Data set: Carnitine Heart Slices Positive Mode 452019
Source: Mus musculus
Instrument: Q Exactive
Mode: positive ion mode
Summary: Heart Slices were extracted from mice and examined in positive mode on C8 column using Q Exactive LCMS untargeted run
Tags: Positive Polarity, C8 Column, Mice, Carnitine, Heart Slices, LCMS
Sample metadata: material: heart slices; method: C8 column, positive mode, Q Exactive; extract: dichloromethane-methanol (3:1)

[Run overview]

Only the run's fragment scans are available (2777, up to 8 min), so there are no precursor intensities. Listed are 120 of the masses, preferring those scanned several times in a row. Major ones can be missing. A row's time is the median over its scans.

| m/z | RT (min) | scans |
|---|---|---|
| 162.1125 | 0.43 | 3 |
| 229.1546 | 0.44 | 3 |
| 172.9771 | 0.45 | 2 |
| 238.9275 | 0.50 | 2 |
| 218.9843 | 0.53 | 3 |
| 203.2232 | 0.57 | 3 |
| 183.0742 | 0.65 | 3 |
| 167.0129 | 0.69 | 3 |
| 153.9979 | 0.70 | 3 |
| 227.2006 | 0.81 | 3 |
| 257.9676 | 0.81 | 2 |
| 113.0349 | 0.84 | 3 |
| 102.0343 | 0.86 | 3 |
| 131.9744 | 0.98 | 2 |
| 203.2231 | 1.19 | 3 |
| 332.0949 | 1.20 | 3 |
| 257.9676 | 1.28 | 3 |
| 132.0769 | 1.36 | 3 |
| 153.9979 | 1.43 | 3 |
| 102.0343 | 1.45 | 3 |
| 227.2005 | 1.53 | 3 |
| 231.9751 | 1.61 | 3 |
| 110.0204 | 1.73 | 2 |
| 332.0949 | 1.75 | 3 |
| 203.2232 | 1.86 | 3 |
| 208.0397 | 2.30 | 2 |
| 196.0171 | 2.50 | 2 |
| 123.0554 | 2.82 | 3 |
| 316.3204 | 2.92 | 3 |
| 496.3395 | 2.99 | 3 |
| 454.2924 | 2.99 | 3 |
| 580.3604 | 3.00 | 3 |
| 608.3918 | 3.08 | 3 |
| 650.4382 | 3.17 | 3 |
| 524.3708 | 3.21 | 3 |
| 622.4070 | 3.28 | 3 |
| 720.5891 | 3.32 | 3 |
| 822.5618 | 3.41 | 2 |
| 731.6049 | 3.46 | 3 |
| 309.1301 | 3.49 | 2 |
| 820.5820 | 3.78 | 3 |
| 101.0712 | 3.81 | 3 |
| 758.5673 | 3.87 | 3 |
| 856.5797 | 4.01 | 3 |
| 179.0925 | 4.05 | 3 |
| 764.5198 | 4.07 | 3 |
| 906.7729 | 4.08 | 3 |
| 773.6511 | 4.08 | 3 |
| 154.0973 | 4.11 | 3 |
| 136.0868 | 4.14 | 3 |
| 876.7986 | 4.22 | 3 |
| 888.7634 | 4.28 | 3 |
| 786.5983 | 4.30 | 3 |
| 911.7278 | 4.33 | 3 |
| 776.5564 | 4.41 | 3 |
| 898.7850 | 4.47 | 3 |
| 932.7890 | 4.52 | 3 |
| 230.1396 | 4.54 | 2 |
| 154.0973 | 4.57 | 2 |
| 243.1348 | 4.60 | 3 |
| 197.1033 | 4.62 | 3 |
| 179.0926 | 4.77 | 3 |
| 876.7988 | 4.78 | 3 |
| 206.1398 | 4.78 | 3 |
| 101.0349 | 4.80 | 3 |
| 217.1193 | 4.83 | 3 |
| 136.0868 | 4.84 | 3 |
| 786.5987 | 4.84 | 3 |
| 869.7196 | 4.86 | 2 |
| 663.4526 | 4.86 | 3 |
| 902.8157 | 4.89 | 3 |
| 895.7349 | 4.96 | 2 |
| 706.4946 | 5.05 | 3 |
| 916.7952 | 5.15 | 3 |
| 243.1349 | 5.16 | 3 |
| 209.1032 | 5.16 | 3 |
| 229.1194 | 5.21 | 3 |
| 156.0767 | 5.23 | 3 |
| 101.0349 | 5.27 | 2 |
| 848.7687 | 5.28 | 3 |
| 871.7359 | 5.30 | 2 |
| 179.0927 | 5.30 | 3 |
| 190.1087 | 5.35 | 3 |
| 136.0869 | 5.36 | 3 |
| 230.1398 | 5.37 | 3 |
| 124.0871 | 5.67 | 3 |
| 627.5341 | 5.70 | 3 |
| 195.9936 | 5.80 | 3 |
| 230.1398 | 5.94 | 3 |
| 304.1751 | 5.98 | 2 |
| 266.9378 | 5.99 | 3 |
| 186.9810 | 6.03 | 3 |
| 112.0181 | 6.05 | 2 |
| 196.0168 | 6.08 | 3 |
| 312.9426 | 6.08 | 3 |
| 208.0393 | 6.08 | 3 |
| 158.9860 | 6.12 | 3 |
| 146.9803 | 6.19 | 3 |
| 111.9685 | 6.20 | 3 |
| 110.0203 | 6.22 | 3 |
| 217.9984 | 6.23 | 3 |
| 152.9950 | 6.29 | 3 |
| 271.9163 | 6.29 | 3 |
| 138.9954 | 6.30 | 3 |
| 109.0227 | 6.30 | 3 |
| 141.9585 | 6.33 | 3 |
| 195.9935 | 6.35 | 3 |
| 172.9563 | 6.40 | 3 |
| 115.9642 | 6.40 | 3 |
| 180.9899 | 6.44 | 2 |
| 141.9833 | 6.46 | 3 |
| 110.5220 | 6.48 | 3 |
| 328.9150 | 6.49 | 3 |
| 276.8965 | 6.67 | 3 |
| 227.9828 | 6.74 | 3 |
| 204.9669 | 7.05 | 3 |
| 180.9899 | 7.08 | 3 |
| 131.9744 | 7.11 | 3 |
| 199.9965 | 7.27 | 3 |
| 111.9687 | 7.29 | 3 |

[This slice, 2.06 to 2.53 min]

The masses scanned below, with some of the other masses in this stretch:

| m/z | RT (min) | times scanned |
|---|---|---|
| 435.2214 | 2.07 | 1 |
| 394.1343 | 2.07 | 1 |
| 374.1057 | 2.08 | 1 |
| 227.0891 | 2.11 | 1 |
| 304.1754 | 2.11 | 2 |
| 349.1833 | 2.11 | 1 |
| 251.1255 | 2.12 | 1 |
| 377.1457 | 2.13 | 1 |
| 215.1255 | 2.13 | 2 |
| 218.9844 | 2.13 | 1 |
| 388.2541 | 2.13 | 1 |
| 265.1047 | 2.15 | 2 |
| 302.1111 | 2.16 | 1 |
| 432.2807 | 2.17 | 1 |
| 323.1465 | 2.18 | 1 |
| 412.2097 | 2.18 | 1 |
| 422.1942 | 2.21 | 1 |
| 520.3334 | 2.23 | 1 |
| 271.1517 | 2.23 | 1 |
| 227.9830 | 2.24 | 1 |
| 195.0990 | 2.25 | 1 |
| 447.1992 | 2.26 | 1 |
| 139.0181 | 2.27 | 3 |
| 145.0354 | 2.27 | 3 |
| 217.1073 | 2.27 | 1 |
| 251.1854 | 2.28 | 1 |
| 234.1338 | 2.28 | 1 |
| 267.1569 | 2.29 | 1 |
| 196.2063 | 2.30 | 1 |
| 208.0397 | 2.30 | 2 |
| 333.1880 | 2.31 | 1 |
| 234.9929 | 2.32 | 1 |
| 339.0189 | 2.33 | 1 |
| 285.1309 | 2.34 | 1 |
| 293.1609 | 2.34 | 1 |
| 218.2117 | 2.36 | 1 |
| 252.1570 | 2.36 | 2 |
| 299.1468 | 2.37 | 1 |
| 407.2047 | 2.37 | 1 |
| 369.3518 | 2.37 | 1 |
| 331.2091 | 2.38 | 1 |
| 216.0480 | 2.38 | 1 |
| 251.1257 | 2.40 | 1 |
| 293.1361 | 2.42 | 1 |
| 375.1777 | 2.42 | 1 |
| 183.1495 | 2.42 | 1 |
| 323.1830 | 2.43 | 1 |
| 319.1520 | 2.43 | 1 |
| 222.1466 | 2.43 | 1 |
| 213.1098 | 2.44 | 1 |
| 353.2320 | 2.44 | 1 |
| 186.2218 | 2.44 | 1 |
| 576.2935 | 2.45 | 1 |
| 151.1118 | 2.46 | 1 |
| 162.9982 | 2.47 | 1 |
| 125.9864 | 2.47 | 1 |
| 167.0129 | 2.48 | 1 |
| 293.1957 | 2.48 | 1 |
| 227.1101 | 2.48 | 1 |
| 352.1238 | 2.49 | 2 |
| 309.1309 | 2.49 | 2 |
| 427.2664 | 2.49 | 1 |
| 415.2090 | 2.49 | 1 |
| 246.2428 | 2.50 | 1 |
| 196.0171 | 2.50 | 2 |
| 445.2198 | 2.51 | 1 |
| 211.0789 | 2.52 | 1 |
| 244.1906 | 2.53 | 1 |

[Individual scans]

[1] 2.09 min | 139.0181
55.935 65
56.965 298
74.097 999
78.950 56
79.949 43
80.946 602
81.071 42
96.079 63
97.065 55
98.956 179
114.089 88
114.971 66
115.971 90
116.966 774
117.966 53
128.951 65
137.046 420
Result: Likely inorganic or metal-containing ion.

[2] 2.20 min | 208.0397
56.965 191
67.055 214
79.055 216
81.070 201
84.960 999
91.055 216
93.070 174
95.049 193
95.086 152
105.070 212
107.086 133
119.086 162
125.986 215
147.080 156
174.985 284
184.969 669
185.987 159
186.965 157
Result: Low-mass fragments fit 67.055 C5H7+.

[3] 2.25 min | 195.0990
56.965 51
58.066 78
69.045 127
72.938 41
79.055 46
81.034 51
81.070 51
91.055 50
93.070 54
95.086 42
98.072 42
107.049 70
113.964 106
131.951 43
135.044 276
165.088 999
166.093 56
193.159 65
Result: Tentative composition C9H16NaO3+. The call may need more than this one scan.
Fragment ions:
- m/z 79.055 C6H7+
- m/z 81.034 C5H5O+
- m/z 81.070 C6H9+
- m/z 91.055 C7H7+
- m/z 93.070 C7H9+
- m/z 95.086 C7H11+
- m/z 107.049 C7H7O+
- m/z 165.088 C8H14NaO2+

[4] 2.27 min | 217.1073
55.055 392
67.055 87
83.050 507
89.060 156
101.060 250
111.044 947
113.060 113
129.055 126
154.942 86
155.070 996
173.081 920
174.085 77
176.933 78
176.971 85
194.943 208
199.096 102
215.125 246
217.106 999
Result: Composition C10H17O5+; not identified further.
Fragment ions:
- m/z 55.055 C4H7+
- m/z 67.055 C5H7+
- m/z 83.050 C5H7O+
- m/z 89.060 C4H9O2+
- m/z 101.060 C5H9O2+
- m/z 111.044 C6H7O2+
- m/z 113.060 C6H9O2+
- m/z 129.055 C6H9O3+
- m/z 155.070 C8H11O3+
- m/z 173.081 C8H13O4+
- m/z 199.096 C10H15O4+
- m/z 217.106 C10H17O5+ precursor

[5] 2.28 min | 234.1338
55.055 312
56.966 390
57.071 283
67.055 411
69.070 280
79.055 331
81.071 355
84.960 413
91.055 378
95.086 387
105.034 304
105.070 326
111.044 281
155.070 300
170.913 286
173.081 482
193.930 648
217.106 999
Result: Tentative composition C10H20NO5+. Another ion of the same compound would help confirm this.
Fragment ions:
- m/z 55.055 C4H7+
- m/z 57.071 C4H9+
- m/z 67.055 C5H7+
- m/z 69.070 C5H9+
- m/z 79.055 C6H7+
- m/z 81.071 C6H9+
- m/z 91.055 C7H7+
- m/z 95.086 C7H11+
- m/z 105.034 C7H5O+
- m/z 105.070 C8H9+
- m/z 111.044 C6H7O2+
- m/z 155.070 C8H11O3+
- m/z 173.081 C8H13O4+

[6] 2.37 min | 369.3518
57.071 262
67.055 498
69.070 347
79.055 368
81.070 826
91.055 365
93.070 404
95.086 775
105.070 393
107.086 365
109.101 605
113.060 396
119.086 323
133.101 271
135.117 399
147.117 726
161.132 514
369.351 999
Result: The ion is best explained as C27H45+.
Fragment ions:
- m/z 57.071 C4H9+
- m/z 67.055 C5H7+
- m/z 69.070 C5H9+
- m/z 79.055 C6H7+
- m/z 81.070 C6H9+
- m/z 91.055 C7H7+
- m/z 93.070 C7H9+
- m/z 95.086 C7H11+
- m/z 105.070 C8H9+
- m/z 107.086 C8H11+
- m/z 109.101 C8H13+
- m/z 119.086 C9H11+
- m/z 133.101 C10H13+
- m/z 135.117 C10H15+
- m/z 147.117 C11H15+
- m/z 161.132 C12H17+
- m/z 369.351 C27H45+ precursor

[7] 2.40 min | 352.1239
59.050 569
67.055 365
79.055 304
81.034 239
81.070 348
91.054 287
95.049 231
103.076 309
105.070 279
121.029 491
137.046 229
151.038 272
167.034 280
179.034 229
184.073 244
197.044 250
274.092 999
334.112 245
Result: C13H22NO10+; most likely C13H21NO10 as [M+H]+. No structure assigned.
Fragment ions:
- m/z 59.050 C3H7O+
- m/z 67.055 C5H7+
- m/z 79.055 C6H7+
- m/z 81.034 C5H5O+
- m/z 81.070 C6H9+
- m/z 91.054 C7H7+
- m/z 95.049 C6H7O+
- m/z 103.076 C5H11O2+
- m/z 105.070 C8H9+
- m/z 121.029 C7H5O2+
- m/z 137.046 C4H9O5+
- m/z 151.038 C8H7O3+
- m/z 167.034 C8H7O4+
- m/z 179.034 C9H7O4+
- m/z 274.092 C11H16NO7+
Possible structures for C13H21NO10 [M+H]+ (probability):
- N-Acetyl-9-O-acetylneuraminic acid, CC(=O)NC1C(O)CC(O)(C(=O)O)OC1C(O)C(O)COC(C)=O: 0.11
- CC(=O)NC1C(OC(C)=O)CC(O)(C(=O)O)OC1C(O)C(O)CO: 0.04
- not listed: 0.85

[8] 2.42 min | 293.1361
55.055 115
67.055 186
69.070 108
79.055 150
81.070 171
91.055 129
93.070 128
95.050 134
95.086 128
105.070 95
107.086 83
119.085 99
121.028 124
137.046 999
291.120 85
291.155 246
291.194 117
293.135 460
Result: Composition C14H22NaO5+; not identified further. Another ion of the same compound would help confirm this.
Fragment ions:
- m/z 55.055 C4H7+
- m/z 67.055 C5H7+
- m/z 69.070 C5H9+
- m/z 79.055 C6H7+
- m/z 81.070 C6H9+
- m/z 91.055 C7H7+
- m/z 93.070 C7H9+
- m/z 95.050 C6H7O+
- m/z 95.086 C7H11+
- m/z 105.070 C8H9+
- m/z 107.086 C8H11+
- m/z 119.085 C9H11+
- m/z 121.028 C7H5O2+
- m/z 137.046 C4H9O5+
- m/z 293.135 C14H22NaO5+ precursor

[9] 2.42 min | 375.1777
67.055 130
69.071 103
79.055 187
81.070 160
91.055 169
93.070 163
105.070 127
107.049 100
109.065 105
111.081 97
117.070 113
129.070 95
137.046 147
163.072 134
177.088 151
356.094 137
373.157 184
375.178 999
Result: Low-mass fragments fit 137.046 C5H5N4O+, 129.070 C10H9+, 117.070 C9H9+, 111.081 C7H11O+, 109.065 C7H9O+, 107.049 C7H7O+, 105.070 C8H9+, 93.070 C7H9+, 91.055 C7H7+, 81.070 C6H9+, 79.055 C6H7+, 69.071 C5H9+, 67.055 C5H7+. Often a marker: 91.055 (benzyl or tropylium); isomers are possible.

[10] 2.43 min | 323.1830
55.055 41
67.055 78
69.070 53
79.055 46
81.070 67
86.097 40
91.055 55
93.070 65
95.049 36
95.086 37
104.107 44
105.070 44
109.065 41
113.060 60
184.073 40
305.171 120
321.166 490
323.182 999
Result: Tentative composition C16H28NaO5+. Another ion of the same compound would help confirm this.

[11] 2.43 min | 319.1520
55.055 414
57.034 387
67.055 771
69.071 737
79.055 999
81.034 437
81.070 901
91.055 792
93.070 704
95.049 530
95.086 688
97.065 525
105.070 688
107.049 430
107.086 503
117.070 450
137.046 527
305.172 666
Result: Low-mass fragments fit 117.070 C9H9+, 107.086 C8H11+, 105.070 C8H9+, 97.065 C6H9O+, 95.086 C7H11+, 95.049 C6H7O+, 93.070 C7H9+, 91.055 C7H7+, 81.070 C6H9+, 81.034 C5H5O+, 79.055 C6H7+, 69.071 C5H9+, 67.055 C5H7+, 57.034 C3H5O+, 55.055 C4H7+. Often a marker: 91.055 (benzyl or tropylium); isomers are possible.

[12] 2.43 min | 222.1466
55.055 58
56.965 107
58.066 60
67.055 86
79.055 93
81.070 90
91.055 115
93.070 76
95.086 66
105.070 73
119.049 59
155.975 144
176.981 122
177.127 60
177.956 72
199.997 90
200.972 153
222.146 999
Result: Composition C11H21NNaO2+; not identified further. Another ion of the same compound would help confirm this.
Fragment ions:
- m/z 55.055 C4H7+
- m/z 58.066 C3H8N+
- m/z 67.055 C5H7+
- m/z 79.055 C6H7+
- m/z 81.070 C6H9+
- m/z 91.055 C7H7+
- m/z 93.070 C7H9+
- m/z 95.086 C7H11+
- m/z 105.070 C8H9+
- m/z 222.146 C11H21NNaO2+ precursor

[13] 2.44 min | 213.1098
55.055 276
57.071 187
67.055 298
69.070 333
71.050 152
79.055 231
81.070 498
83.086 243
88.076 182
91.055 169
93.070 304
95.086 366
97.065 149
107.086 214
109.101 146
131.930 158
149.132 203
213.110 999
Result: Low-mass fragments fit 88.076 C4H10NO+, 83.086 C6H11+, 71.050 C4H7O+, 69.070 C5H9+, 57.071 C4H9+, 55.055 C4H7+.

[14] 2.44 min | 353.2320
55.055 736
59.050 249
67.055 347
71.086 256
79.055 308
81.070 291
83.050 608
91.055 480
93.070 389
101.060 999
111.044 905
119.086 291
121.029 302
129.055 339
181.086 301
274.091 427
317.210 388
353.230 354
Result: [M+H]+ of C20H32O5; a weak lead is PGI2, CCCCCC(O)C=CC1C(O)CC2OC(=CCCCC(=O)O)CC21 or something close to it.
Fragment ions:
- m/z 55.055 C4H7+
- m/z 59.050 C3H7O+
- m/z 67.055 C5H7+
- m/z 71.086 C5H11+
- m/z 79.055 C6H7+
- m/z 81.070 C6H9+
- m/z 83.050 C5H7O+
- m/z 91.055 C7H7+
- m/z 93.070 C7H9+
- m/z 101.060 C5H9O2+
- m/z 111.044 C6H7O2+
- m/z 119.086 C9H11+
- m/z 121.029 C7H5O2+
- m/z 129.055 C6H9O3+
- m/z 181.086 C10H13O3+
- m/z 353.230 C20H33O5+ precursor

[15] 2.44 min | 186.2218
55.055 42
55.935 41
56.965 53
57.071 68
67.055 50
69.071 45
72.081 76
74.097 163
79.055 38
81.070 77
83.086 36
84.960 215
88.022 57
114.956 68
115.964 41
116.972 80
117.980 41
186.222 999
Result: Tentative composition C12H28N+.

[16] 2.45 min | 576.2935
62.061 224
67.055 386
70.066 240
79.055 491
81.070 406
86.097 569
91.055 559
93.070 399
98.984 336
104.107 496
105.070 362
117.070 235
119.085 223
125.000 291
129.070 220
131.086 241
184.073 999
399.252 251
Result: Ranked ion formulas (unconfirmed): C27H47NO10P+ 0.57; C32H43NNaO7+ 0.13. The first would be C27H46NO10P as [M+H]+. If C27H47NO10P+: fragment formulas: 184.073 C5H15NO4P+, 131.086 C10H11+, 129.070 C10H9+, 125.000 C2H6O4P+, 119.085 C9H11+, 117.070 C9H9+, 105.070 C8H9+, 104.107 C5H14NO+, 98.984 H4O4P+, 93.070 C7H9+, 91.055 C7H7+, 86.097 C5H12N+, 81.070 C6H9+, 79.055 C6H7+, 70.066 C4H8N+, 67.055 C5H7+, 62.061 C2H8NO+.

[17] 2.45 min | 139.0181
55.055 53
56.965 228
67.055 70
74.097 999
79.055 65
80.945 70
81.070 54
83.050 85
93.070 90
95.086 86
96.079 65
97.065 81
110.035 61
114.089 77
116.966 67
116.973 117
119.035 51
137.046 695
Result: Likely inorganic or metal-containing ion. This scan alone may not settle the call.

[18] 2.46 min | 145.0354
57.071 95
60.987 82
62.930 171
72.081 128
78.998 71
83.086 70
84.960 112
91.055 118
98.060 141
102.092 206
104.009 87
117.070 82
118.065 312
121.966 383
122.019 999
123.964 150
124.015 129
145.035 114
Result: Unassigned.

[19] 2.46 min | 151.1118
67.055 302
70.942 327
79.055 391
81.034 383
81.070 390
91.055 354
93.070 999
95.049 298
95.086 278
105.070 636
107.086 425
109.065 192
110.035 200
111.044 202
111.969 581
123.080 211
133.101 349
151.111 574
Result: C10H15O+; most likely C10H14O as [M+H]+. No structure assigned.
Fragment ions:
- m/z 67.055 C5H7+
- m/z 79.055 C6H7+
- m/z 81.034 C5H5O+
- m/z 81.070 C6H9+
- m/z 91.055 C7H7+
- m/z 93.070 C7H9+
- m/z 95.049 C6H7O+
- m/z 95.086 C7H11+
- m/z 105.070 C8H9+
- m/z 107.086 C8H11+
- m/z 109.065 C7H9O+
- m/z 123.080 C8H11O+
- m/z 133.101 C10H13+
- m/z 151.111 C10H15O+ precursor

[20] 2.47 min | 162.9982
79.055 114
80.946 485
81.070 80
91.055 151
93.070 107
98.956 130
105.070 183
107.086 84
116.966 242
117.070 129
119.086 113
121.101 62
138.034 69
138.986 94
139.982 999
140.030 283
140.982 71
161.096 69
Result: Likely inorganic or metal-containing ion. This scan alone may not settle the call.

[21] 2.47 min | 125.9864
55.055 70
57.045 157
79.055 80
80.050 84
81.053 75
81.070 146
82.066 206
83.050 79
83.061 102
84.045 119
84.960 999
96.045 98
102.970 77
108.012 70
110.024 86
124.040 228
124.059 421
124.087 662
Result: Not annotated.

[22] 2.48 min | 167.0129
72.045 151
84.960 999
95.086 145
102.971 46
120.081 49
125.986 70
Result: Low-mass fragments fit 72.045 C3H6NO+.

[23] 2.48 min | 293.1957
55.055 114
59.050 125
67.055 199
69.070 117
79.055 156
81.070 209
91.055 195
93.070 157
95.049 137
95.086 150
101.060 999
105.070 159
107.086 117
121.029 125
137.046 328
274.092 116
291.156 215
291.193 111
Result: C14H29O6+; most likely C14H28O6 as [M+H]+. No structure assigned. This scan alone may not settle the call.
Fragment ions:
- m/z 55.055 C4H7+
- m/z 59.050 C3H7O+
- m/z 67.055 C5H7+
- m/z 69.070 C5H9+
- m/z 79.055 C6H7+
- m/z 81.070 C6H9+
- m/z 91.055 C7H7+
- m/z 93.070 C7H9+
- m/z 95.049 C6H7O+
- m/z 95.086 C7H11+
- m/z 101.060 C5H9O2+
- m/z 105.070 C8H9+
- m/z 107.086 C8H11+
- m/z 121.029 C7H5O2+
- m/z 137.046 C4H9O5+

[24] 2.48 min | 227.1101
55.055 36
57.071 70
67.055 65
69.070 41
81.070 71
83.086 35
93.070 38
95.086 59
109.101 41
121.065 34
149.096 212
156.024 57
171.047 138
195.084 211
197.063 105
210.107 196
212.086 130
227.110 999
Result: Tentative composition C12H19O2S+.
Fragment ions:
- m/z 55.055 C4H7+
- m/z 57.071 C4H9+
- m/z 67.055 C5H7+
- m/z 69.070 C5H9+
- m/z 81.070 C6H9+
- m/z 83.086 C6H11+
- m/z 93.070 C7H9+
- m/z 95.086 C7H11+
- m/z 109.101 C8H13+
- m/z 121.065 C8H9O+
- m/z 149.096 C10H13O+
- m/z 156.024 C7H8O2S+•
- m/z 171.047 C8H11O2S+
- m/z 195.084 C11H15OS+
- m/z 197.063 C10H13O2S+
- m/z 210.107 C12H18OS+•
- m/z 212.086 C11H16O2S+•
- m/z 227.110 C12H19O2S+ precursor

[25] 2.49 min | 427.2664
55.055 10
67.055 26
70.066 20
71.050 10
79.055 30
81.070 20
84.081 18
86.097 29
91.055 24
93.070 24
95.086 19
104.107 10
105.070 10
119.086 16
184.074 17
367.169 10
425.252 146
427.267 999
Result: Low-mass fragments fit 119.086 C9H11+, 105.070 C8H9+, 104.107 C5H14NO+, 95.086 C7H11+, 93.070 C7H9+, 91.055 C7H7+, 86.097 C5H12N+, 84.081 C5H10N+, 81.070 C6H9+, 79.055 C6H7+, 71.050 C4H7O+, 70.066 C4H8N+, 67.055 C5H7+, 55.055 C4H7+. Often a marker: 91.055 (benzyl or tropylium); isomers are possible.

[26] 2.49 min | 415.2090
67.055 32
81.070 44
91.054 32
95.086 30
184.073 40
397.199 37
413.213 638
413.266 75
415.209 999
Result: C22H32NaO6+; most likely C22H32O6 as [M+Na]+. No structure assigned.

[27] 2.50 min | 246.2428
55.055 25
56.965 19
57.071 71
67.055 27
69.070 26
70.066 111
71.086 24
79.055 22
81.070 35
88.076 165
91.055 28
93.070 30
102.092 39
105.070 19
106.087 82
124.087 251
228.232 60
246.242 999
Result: Composition C14H32NO2+; not identified further.
Fragment ions:
- m/z 55.055 C4H7+
- m/z 57.071 C4H9+
- m/z 67.055 C5H7+
- m/z 69.070 C5H9+
- m/z 71.086 C5H11+
- m/z 79.055 C6H7+
- m/z 81.070 C6H9+
- m/z 93.070 C7H9+
- m/z 228.232 C14H30NO+
- m/z 246.242 C14H32NO2+ precursor

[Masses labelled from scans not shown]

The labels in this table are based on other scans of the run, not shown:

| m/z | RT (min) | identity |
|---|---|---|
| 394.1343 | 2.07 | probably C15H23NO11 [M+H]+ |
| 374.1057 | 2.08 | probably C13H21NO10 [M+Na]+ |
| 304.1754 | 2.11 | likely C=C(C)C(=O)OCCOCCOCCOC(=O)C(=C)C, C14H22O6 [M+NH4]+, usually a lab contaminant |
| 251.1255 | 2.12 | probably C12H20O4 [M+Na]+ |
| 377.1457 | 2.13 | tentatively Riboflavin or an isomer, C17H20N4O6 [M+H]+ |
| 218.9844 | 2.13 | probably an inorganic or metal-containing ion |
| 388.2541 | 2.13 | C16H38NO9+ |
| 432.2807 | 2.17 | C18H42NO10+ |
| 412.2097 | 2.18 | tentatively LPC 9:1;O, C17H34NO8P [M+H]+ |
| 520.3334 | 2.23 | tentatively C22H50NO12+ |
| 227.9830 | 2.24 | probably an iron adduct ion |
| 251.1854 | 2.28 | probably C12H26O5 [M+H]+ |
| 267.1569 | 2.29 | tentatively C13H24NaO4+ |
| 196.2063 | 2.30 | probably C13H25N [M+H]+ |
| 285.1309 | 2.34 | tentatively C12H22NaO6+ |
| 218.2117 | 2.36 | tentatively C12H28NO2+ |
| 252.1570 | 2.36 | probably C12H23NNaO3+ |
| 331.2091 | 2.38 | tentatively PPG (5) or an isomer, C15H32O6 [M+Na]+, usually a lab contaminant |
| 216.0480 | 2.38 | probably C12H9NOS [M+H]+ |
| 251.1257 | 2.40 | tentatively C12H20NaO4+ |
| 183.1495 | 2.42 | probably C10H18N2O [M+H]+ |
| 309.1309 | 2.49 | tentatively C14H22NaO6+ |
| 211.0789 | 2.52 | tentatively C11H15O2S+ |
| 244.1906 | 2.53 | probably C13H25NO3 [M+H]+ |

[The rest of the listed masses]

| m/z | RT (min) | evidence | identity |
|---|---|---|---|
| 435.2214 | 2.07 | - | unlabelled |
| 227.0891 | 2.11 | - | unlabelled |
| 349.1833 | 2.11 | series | likely an ethoxylated polymer, in a series 44.026 Da apart in neutral mass |
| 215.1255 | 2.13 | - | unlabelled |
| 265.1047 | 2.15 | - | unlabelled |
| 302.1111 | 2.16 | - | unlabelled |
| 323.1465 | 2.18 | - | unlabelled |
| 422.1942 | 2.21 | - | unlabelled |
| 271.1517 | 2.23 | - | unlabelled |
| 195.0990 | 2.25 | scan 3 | tentatively C9H16NaO3+ |
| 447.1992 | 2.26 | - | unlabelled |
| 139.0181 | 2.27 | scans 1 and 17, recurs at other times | probably an inorganic or metal-containing ion (perhaps background, or a peak's tail) |
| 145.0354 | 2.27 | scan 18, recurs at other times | unlabelled (perhaps background, or a peak's tail) |
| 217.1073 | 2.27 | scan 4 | C10H17O5+ |
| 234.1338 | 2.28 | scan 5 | tentatively C10H20NO5+ |
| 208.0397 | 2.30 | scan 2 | unlabelled |
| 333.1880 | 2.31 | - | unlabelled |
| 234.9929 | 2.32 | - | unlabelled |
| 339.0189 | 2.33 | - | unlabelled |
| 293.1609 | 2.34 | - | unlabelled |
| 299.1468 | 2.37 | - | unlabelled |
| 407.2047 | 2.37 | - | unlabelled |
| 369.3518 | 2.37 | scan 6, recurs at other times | C27H45+ (perhaps background, or a peak's tail) |
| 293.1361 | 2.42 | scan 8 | probably C14H22NaO5+ |
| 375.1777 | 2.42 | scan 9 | unlabelled |
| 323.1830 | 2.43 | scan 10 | tentatively C16H28NaO5+ |
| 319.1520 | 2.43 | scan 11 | unlabelled |
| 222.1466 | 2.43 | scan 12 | probably C11H21NNaO2+ |
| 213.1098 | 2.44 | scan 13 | unlabelled |
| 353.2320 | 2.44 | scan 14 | tentatively PGI2 or an isomer, C20H32O5 [M+H]+ |
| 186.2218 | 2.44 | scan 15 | tentatively C12H28N+ |
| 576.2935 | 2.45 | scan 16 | unlabelled |
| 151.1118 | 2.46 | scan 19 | probably C10H14O [M+H]+ |
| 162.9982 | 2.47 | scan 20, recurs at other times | probably an inorganic or metal-containing ion (perhaps background, or a peak's tail) |
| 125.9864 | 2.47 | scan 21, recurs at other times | unlabelled (perhaps background, or a peak's tail) |
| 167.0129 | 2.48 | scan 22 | unlabelled |
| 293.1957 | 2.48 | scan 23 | probably C14H28O6 [M+H]+ |
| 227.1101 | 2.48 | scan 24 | tentatively C12H19O2S+ |
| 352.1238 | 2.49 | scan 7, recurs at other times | probably C13H21NO10 [M+H]+ (perhaps background, or a peak's tail) |
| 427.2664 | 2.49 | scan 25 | unlabelled |
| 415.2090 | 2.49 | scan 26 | probably C22H32O6 [M+Na]+ |
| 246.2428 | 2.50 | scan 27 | C14H32NO2+ |
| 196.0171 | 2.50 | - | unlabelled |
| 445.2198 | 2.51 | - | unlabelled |